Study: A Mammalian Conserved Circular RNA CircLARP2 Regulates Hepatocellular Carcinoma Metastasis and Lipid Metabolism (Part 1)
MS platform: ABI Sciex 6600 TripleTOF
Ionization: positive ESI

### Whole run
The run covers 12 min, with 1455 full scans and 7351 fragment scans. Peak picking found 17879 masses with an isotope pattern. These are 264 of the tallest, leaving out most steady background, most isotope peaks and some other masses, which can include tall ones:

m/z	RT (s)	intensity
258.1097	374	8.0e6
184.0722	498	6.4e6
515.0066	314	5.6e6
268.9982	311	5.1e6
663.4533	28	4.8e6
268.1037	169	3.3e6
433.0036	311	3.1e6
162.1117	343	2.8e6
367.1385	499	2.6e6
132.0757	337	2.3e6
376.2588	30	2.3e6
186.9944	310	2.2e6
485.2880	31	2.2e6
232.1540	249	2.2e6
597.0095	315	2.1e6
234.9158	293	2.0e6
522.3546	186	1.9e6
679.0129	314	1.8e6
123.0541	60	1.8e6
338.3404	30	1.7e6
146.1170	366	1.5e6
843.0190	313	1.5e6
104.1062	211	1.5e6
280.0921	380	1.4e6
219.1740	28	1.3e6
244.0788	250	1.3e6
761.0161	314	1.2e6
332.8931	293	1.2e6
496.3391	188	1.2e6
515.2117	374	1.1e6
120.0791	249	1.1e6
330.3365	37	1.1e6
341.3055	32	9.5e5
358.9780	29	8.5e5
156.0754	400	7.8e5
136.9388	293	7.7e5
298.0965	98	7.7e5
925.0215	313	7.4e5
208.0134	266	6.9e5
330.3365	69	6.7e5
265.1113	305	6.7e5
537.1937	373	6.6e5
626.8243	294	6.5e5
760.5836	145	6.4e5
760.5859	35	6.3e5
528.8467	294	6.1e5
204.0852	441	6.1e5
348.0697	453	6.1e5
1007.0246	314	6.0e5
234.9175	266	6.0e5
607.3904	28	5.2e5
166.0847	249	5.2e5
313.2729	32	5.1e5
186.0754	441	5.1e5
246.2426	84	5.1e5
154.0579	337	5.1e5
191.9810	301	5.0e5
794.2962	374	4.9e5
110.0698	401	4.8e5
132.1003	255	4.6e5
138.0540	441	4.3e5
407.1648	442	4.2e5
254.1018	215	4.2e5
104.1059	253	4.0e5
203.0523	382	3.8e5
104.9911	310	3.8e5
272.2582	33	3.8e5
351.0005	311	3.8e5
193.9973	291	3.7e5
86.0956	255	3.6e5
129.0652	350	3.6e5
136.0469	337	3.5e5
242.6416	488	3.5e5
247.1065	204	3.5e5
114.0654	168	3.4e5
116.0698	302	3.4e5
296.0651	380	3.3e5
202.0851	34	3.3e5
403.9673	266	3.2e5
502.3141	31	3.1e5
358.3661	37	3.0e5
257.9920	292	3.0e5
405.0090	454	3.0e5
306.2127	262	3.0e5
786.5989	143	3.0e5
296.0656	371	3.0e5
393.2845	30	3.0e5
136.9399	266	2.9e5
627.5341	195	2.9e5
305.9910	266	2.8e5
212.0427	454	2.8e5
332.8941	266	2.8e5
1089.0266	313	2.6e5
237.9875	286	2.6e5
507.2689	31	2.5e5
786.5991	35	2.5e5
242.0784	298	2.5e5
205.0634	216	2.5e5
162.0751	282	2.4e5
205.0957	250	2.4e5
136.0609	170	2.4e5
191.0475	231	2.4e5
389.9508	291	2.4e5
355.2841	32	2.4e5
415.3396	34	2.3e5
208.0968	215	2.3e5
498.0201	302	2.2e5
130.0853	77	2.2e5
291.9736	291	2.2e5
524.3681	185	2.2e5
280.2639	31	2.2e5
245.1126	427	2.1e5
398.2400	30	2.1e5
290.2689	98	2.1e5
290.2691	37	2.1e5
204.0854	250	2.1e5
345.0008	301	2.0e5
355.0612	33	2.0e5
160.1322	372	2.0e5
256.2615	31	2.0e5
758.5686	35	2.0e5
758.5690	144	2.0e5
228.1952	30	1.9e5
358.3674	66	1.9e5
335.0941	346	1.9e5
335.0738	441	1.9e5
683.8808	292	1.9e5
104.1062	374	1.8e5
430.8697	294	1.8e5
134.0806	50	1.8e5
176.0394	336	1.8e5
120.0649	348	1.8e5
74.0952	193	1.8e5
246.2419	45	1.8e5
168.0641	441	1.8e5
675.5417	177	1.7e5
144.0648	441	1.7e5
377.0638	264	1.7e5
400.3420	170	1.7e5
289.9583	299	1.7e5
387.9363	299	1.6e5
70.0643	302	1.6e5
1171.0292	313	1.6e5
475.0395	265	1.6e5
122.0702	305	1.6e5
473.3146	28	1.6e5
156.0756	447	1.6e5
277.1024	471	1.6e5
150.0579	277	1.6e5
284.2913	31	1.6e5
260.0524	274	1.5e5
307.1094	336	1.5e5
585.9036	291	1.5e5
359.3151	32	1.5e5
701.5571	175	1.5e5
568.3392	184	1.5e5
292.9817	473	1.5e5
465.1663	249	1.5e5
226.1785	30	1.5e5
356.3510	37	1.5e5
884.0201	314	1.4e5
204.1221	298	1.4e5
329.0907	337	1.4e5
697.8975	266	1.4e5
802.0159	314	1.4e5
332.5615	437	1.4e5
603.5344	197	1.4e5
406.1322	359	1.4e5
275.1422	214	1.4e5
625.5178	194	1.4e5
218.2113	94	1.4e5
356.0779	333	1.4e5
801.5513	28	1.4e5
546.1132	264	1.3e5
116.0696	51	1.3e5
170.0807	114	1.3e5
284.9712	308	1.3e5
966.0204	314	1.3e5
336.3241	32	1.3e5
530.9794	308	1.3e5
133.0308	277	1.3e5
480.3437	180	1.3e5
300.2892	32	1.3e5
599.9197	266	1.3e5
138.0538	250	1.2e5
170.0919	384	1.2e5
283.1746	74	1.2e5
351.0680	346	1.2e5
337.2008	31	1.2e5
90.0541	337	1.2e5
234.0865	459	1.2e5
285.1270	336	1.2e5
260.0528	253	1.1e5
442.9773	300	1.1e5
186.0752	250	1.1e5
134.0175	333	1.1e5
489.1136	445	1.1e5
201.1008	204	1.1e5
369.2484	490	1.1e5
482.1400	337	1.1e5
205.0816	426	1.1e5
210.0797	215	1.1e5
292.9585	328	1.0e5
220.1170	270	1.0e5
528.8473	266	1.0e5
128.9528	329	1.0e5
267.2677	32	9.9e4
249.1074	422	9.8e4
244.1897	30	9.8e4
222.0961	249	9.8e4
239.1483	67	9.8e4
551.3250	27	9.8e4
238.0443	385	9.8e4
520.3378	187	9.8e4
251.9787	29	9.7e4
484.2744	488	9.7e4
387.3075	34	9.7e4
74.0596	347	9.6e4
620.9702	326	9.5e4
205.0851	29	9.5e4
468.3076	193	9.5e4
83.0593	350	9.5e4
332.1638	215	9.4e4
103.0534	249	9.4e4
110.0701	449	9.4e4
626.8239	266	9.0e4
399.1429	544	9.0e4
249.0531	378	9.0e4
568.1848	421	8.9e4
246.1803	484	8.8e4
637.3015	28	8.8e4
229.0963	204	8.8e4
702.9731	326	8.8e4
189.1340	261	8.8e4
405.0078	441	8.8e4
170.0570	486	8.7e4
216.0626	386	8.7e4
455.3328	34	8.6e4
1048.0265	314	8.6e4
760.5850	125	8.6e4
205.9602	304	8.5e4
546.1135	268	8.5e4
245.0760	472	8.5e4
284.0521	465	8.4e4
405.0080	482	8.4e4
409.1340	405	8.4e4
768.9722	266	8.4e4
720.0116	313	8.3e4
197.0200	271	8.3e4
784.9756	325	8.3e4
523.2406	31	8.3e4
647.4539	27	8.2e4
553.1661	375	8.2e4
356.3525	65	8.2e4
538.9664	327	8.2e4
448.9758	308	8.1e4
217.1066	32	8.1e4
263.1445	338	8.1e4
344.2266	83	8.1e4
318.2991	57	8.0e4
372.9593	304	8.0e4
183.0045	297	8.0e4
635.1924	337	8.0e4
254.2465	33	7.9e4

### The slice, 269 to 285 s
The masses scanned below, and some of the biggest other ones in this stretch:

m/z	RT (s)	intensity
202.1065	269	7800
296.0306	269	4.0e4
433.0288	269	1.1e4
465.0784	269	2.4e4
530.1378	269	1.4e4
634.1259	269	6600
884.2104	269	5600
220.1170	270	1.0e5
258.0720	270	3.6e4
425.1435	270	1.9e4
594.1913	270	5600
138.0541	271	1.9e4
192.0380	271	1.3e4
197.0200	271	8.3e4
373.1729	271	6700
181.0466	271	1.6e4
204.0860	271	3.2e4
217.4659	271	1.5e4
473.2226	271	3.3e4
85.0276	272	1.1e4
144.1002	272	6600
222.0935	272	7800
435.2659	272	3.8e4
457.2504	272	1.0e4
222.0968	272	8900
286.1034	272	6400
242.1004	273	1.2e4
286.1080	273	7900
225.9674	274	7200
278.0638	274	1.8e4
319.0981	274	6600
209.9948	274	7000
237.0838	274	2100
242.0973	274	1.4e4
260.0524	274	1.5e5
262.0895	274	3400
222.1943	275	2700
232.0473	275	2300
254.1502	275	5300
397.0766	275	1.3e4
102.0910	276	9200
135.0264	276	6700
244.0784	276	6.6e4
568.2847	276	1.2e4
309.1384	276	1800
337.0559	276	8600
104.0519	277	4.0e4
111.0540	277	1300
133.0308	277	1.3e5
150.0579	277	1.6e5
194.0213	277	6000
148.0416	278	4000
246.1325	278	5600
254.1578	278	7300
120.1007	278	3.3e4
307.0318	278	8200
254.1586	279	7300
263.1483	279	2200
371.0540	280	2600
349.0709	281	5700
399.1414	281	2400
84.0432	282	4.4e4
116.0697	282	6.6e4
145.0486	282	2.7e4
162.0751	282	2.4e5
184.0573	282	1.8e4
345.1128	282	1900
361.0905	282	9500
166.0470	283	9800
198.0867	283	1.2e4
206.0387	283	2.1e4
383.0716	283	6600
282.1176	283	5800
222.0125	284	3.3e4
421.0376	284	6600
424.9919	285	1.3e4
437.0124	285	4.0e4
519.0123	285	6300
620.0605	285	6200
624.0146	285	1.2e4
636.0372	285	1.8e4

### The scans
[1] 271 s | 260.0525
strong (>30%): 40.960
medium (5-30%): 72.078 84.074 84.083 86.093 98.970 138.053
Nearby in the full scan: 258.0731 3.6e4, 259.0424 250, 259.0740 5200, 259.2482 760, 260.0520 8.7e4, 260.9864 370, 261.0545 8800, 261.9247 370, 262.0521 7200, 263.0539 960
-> The ion is C8H15KNO6+. Another ion of the same compound would help confirm this. Much of the strong signal is not assigned to this ion.

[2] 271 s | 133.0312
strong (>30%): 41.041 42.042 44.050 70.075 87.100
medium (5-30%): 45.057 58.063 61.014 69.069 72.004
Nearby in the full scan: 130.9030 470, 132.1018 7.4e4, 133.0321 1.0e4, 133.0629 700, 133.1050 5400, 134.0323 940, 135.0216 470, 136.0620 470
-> The ion is C5H9O2S+. This scan alone may not settle the call. Much of the strong signal is not assigned to this ion.

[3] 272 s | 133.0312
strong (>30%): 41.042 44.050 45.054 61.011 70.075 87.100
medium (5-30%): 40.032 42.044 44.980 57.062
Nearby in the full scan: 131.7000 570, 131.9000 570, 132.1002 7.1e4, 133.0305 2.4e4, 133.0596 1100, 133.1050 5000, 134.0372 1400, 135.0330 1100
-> The ion is C5H9O2S+. This scan alone may not settle the call. Much of the strong signal is not assigned to this ion.

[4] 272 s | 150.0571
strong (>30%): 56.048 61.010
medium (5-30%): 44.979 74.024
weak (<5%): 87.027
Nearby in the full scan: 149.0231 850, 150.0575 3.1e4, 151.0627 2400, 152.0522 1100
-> Neutral formula C5H11NO2S ([M+H]+); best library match Methionine, SMILES CSCCC(N)C(=O)O. (Organic acids and derivatives / Carboxylic acids and derivatives).
Annotated peaks:
- 87.027: C4H7S+ loss of CH5NO2
- 74.024: C2H4NO2+ loss of C3H8S
- 61.010: C2H5S+ loss of C3H7NO2
- 44.979: CHS+

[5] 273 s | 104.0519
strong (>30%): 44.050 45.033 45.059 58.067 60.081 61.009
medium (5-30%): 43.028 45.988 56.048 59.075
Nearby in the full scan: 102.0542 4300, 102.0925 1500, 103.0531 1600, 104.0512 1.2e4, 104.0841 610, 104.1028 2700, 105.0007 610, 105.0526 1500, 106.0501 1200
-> The ion is C4H10NS+. This scan alone may not settle the call. Much of the strong signal is not assigned to this ion.

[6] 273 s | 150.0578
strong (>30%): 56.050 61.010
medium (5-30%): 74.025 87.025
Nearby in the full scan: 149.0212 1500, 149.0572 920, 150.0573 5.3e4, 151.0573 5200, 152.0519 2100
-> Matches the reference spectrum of Methionine. Formula C5H11NO2S, ion [M+H]+, structure CSCCC(N)C(=O)O. Class: Carboxylic acids and derivatives.
Annotated peaks:
- 87.025: C4H7S+ loss of CH5NO2
- 61.010: C2H5S+ loss of C3H7NO2
- 56.050: C3H6N+ loss of C2H6O2S

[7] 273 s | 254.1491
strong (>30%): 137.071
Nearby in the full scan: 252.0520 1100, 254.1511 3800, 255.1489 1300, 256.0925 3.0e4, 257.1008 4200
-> Best ion formula, uncertain: C12H20N3O3+. (p = 0.66).
Annotated peaks:
- 137.071: C7H9N2O+

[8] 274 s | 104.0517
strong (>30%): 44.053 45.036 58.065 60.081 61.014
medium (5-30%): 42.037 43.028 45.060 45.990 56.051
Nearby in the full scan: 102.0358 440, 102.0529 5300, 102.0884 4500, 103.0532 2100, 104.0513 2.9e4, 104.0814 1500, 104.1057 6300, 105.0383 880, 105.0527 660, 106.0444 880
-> Best ion formula, uncertain: C4H10NS+. This spectrum alone may not be enough to confirm it. Much of the strong signal is not assigned to this ion.

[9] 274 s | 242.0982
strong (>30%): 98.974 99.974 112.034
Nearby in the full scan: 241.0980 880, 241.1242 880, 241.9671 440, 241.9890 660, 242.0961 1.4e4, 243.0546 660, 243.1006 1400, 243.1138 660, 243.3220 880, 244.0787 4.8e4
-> Best ion formula, uncertain: C9H17NNaO5+. This scan alone may not settle the call. Much of the strong signal is not assigned to this ion.

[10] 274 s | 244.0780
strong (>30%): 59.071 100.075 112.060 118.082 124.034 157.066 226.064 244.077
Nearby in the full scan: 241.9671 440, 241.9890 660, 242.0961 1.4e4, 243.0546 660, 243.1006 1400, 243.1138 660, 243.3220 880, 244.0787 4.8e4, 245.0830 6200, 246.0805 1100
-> Appears at about the same time as scan 1, and the two masses fit one molecule, C8H15NO6, as [M+K]+ there and [M+Na]+ here. So this ion is probably C8H15NNaO6+.

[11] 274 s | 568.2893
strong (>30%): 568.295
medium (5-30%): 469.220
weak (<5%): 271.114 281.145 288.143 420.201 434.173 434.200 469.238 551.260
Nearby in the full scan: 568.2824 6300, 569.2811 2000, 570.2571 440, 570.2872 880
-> Ranked ion formulas (unconfirmed): C32H42NO8+ 0.44. Losses from the precursor: NH3 to 551.260.

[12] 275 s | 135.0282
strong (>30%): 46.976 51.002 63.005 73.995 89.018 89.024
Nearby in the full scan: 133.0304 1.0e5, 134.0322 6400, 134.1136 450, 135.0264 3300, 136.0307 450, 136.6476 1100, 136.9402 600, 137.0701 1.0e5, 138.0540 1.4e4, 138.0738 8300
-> Best ion formula, uncertain: C5H9O2S+. The selected precursor is its M+2 isotope peak.

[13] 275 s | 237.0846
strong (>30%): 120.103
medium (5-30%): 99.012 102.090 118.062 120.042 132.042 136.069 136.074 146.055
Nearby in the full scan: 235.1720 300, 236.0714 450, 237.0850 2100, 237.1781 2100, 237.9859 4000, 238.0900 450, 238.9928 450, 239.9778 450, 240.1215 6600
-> Best ion formula, uncertain: C11H13N2O4+. This spectrum alone may not be enough to confirm it. Much of the strong signal is not assigned to this ion. The spectrum may be mixed.

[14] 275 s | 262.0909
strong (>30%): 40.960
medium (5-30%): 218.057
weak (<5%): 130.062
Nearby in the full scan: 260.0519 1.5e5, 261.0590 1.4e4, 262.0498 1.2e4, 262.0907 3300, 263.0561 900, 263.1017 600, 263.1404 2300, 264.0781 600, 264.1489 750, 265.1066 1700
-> Best ion formula, uncertain: C9H13N5NaO3+. Another ion of the same compound would help confirm this. Much of the strong signal is not assigned to this ion. The spectrum may be mixed.

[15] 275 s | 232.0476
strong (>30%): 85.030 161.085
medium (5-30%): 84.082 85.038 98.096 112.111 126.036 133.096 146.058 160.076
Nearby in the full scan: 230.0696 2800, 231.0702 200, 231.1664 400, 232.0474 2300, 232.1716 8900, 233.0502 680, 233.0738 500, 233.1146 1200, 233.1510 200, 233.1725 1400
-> Small ions: 84.082 C5H10N+. The spectrum may be mixed.

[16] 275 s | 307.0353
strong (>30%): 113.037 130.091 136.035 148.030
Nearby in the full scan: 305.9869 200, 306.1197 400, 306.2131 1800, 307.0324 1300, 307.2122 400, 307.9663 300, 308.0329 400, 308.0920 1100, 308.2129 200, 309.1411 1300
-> Best ion formula, uncertain: C16H12KO4+. Another ion of the same compound would help confirm this.

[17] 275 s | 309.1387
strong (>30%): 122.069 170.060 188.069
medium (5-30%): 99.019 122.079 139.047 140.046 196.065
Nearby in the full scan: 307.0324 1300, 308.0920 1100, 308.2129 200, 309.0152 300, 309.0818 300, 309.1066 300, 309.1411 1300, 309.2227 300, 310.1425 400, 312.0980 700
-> Likely Cc1ncc(C[n+]2c(CCO)sc(CCO)c2C)c(N)n1 (C14H21N4O2S, [M]+). (p = 0.73).
Structure candidates for C14H21N4O2S [M]+, most likely first:
- 0.73 Cc1ncc(C[n+]2c(CCO)sc(CCO)c2C)c(N)n1
- 0.27 other
Annotated peaks:
- 170.060: C11H8NO+
- 140.046: C5H6N3O2+
- 99.019: C3H3N2O2+

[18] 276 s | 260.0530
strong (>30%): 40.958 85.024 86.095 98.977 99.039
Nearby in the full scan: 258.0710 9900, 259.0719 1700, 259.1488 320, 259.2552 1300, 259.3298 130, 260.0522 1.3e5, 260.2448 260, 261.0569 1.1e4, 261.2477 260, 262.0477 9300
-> The ion is C8H15KNO6+. Another ion of the same compound would help confirm this. Much of the strong signal is not assigned to this ion.

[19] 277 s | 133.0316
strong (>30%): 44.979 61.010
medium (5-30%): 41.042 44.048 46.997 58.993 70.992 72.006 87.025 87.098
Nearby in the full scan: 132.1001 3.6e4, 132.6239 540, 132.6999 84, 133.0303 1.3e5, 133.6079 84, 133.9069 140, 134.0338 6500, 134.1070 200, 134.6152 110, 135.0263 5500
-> Appears at about the same time as scan 4, and the two masses fit one molecule, C5H11NO2S, as [M+H]+ there and [M+H-NH3]+ here. That would make the ion C5H9O2S+.
Annotated peaks:
- 87.025: C4H7S+ loss of CH2O2
- 61.010: C2H5S+ loss of C3H4O2
- 44.979: CHS+ loss of C4H8O2

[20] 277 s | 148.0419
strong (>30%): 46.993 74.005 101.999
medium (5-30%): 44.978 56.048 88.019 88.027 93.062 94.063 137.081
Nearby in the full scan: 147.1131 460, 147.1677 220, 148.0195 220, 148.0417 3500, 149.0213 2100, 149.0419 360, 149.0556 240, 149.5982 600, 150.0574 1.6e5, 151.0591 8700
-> The ion is C5H10NO2S+. This scan alone may not settle the call. Much of the strong signal is not assigned to this ion.

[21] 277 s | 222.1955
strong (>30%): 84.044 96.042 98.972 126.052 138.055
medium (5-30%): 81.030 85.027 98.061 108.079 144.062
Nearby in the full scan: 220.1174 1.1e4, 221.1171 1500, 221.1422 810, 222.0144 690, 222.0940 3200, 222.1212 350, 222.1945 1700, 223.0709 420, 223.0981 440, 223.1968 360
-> Best ion formula, uncertain: C13H24N3+. This spectrum alone may not be enough to confirm it. Much of the strong signal is not assigned to this ion. The spectrum may be mixed.

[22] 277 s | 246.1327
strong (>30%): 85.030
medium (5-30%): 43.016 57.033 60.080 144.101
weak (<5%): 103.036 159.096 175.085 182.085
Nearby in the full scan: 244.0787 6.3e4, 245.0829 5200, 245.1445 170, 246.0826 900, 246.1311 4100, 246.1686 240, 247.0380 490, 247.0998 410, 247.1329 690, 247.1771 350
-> Small ions: 60.080 C3H10N+, 57.033 C3H5O+, 43.016 C2H3O+.

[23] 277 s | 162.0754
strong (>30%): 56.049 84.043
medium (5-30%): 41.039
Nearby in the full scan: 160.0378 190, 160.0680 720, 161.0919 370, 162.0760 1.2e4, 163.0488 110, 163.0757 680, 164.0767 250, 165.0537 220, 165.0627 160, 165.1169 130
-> Ion C6H12NO4+, likely [M+H]+ of C6H11NO4; structure open. (p = 0.99). Class: Carboxylic acids and derivatives.
Structure candidates for C6H11NO4 [M+H]+, most likely first:
- 0.43 Glutamic acid gamma methyl ester, COC(=O)CCC(N)C(=O)O
- 0.06 methyl glutamate, COC(=O)C(N)CCC(=O)O
- 0.51 other
Annotated peaks:
- 84.043: C4H6NO+ loss of C2H6O3
- 56.049: C3H6N+
- 41.039: C3H5+

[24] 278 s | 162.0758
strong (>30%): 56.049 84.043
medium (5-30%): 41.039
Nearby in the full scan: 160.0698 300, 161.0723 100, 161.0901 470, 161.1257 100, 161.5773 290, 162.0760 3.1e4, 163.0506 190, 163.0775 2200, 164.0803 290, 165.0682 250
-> Ion C6H12NO4+, likely [M+H]+ of C6H11NO4; structure open. (p = 0.99). Class: Carboxylic acids and derivatives.
Structure candidates for C6H11NO4 [M+H]+, most likely first:
- 0.43 Glutamic acid gamma methyl ester, COC(=O)CCC(N)C(=O)O
- 0.06 methyl glutamate, COC(=O)C(N)CCC(=O)O
- 0.51 other
Annotated peaks:
- 84.043: C4H6NO+ loss of C2H6O3
- 56.049: C3H6N+
- 41.039: C3H5+

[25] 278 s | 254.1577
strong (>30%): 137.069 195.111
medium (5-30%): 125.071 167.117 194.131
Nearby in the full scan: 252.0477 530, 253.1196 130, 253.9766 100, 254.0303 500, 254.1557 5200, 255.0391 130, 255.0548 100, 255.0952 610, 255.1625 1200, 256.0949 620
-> Best ion formula, uncertain: C10H24NO6+. This spectrum alone may not be enough to confirm it. (p = 0.63)

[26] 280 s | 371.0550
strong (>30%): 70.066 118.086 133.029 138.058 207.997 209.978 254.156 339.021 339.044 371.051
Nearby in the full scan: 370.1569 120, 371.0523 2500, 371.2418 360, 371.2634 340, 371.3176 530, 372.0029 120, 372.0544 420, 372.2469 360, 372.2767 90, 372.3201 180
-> Small ions: 118.086 C5H12NO2+, 70.066 C4H8N+. Commonly read as 70.066 (proline immonium), though other structures fit.

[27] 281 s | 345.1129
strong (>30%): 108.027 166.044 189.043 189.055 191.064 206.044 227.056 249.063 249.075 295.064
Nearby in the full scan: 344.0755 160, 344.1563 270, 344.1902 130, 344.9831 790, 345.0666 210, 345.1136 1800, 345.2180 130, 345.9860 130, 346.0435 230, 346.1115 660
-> Not annotated.

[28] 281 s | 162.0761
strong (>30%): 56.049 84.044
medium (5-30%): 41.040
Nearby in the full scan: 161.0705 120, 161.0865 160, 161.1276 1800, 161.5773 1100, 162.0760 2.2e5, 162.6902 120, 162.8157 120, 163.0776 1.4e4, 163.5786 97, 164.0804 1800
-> Ion C6H12NO4+, likely [M+H]+ of C6H11NO4; structure open. (p = 0.99). Class: Carboxylic acids and derivatives.
Structure candidates for C6H11NO4 [M+H]+, most likely first:
- 0.43 Glutamic acid gamma methyl ester, COC(=O)CCC(N)C(=O)O
- 0.06 methyl glutamate, COC(=O)C(N)CCC(=O)O
- 0.51 other
Annotated peaks:
- 84.044: C4H6NO+ loss of C2H6O3
- 56.049: C3H6N+
- 41.040: C3H5+

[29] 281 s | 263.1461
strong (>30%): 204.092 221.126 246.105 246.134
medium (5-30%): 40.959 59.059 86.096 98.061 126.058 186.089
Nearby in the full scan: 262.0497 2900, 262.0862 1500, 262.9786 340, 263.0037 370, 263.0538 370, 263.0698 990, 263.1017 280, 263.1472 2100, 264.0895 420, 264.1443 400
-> Best ion formula, uncertain: C8H19N6O4+. The spectrum may be mixed.

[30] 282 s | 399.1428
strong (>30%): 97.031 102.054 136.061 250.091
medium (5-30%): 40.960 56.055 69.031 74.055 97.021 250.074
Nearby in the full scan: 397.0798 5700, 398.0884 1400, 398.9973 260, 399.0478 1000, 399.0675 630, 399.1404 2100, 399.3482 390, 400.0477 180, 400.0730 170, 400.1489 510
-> The ion is C15H23N6O5S+. (p = 1.00). Class: 5'-deoxyribonucleosides.
Annotated peaks:
- 102.054: C4H8NO2+

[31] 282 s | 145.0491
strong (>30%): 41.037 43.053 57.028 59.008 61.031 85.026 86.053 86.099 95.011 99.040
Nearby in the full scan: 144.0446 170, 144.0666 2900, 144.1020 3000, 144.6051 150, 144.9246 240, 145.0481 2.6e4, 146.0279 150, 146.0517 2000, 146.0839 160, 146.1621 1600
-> Best ion formula, uncertain: C6H9O4+. Much of the strong signal is not assigned to this ion.

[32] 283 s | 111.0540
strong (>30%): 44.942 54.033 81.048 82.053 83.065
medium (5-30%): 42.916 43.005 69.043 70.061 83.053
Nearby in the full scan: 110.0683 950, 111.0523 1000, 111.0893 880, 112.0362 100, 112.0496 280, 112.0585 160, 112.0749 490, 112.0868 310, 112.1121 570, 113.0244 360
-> Small ions: 54.033 C3H4N+. The spectrum may be mixed.

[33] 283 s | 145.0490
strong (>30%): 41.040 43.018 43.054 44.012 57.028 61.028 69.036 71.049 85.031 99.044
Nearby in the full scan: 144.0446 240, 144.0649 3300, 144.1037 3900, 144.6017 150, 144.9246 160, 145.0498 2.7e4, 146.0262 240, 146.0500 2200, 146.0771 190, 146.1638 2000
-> The ion is C6H9O4+. Much of the strong signal is not assigned to this ion.

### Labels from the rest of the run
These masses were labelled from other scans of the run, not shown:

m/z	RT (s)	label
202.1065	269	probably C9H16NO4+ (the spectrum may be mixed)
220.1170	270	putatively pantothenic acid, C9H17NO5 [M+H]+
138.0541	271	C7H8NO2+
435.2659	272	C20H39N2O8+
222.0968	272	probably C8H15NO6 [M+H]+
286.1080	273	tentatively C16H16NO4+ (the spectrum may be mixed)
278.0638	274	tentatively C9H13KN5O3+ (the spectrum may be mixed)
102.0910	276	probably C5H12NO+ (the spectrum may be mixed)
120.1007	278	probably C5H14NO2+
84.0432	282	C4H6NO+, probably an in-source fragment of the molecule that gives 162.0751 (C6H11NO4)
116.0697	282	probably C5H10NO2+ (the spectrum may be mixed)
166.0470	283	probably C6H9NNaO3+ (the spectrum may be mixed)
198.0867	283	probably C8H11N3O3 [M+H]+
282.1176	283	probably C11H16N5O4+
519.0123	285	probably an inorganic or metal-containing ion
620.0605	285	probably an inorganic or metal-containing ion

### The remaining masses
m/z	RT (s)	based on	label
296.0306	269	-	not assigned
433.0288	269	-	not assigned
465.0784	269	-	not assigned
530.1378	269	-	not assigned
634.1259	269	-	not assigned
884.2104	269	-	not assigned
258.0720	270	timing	probably [M+K]+ of the molecule that gives 220.1170 (putatively pantothenic acid)
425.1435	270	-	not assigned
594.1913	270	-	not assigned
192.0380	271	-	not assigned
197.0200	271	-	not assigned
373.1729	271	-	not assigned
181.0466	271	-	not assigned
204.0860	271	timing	probably [M+H-H2O]+ of the molecule that gives 222.0968 (C8H15NO6)
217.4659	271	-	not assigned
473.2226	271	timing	probably [M+K]+ of the molecule that gives 435.2659 (C20H38N2O8)
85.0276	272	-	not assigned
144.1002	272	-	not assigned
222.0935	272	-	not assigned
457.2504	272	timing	probably [M+Na]+ of the molecule that gives 435.2659 (C20H38N2O8)
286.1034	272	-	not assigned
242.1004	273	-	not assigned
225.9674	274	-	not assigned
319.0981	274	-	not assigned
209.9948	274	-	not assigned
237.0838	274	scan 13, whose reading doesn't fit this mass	not assigned
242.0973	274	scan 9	tentatively C9H17NNaO5+ (the spectrum may be mixed)
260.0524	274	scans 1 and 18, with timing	probably [M+K]+ of the molecule that gives 222.0968 (C8H15NO6)
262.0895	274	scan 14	tentatively C9H13N5NaO3+ (the spectrum may be mixed)
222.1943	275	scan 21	tentatively C13H24N3+ (the spectrum may be mixed)
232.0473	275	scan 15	not assigned
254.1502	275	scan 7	tentatively C12H20N3O3+
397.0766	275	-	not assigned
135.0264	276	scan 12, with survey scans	probably an isotope peak of 133.0308
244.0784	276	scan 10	probably C8H15NNaO6+
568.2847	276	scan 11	not assigned
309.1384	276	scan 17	likely Cc1ncc(C[n+]2c(CCO)sc(CCO)c2C)c(N)n1, C14H21N4O2S [M]+
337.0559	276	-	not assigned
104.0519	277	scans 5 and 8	probably C4H10NS+ (the spectrum may be mixed)
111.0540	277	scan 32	not assigned
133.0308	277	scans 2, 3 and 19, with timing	probably [M+H-NH3]+ of the molecule that gives 150.0579 (putatively Methionine)
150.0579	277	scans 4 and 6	putatively Methionine, C5H11NO2S [M+H]+
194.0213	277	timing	probably [M+2Na-H]+ of the molecule that gives 150.0579 (putatively Methionine)
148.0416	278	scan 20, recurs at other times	probably C5H10NO2S+ (the spectrum may be mixed) (perhaps background, or a peak's tail)
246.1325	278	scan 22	not assigned
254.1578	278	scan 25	tentatively C10H24NO6+
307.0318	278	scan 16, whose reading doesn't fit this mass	not assigned
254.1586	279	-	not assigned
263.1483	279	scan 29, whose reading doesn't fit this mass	not assigned
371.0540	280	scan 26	not assigned
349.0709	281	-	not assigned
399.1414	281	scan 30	C15H23N6O5S+
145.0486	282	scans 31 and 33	tentatively C6H9O4+ (the spectrum may be mixed)
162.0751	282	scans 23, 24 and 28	probably C6H11NO4 [M+H]+
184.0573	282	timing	probably [M+Na]+ of the molecule that gives 162.0751 (C6H11NO4)
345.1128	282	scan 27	not assigned
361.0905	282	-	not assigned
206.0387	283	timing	probably [M+2Na-H]+ of the molecule that gives 162.0751 (C6H11NO4)
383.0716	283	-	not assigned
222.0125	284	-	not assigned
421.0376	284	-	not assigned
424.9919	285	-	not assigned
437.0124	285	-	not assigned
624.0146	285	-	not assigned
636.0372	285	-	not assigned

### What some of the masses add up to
- At 270 s, 2 masses probably come from one molecule, putatively pantothenic acid (C9H17NO5): 220.1170 [M+H]+ and 258.0720 [M+K]+.
- At 272 s, 3 masses probably come from one molecule, C20H38N2O8: 435.2659 [M+H]+, 457.2504 [M+Na]+ and 473.2226 [M+K]+.
- At 272 s, 3 masses probably come from one molecule, C8H15NO6: 222.0968 [M+H]+, 260.0524 [M+K]+ and 204.0860 [M+H-H2O]+.
- At 277 s, 3 masses probably come from one molecule, putatively Methionine (C5H11NO2S): 150.0579 [M+H]+, 194.0213 [M+2Na-H]+ and 133.0308 [M+H-NH3]+.
- At 282 s, 4 masses probably come from one molecule, C6H11NO4: 162.0751 [M+H]+, 184.0573 [M+Na]+, 206.0387 [M+2Na-H]+ and 84.0432 fragment.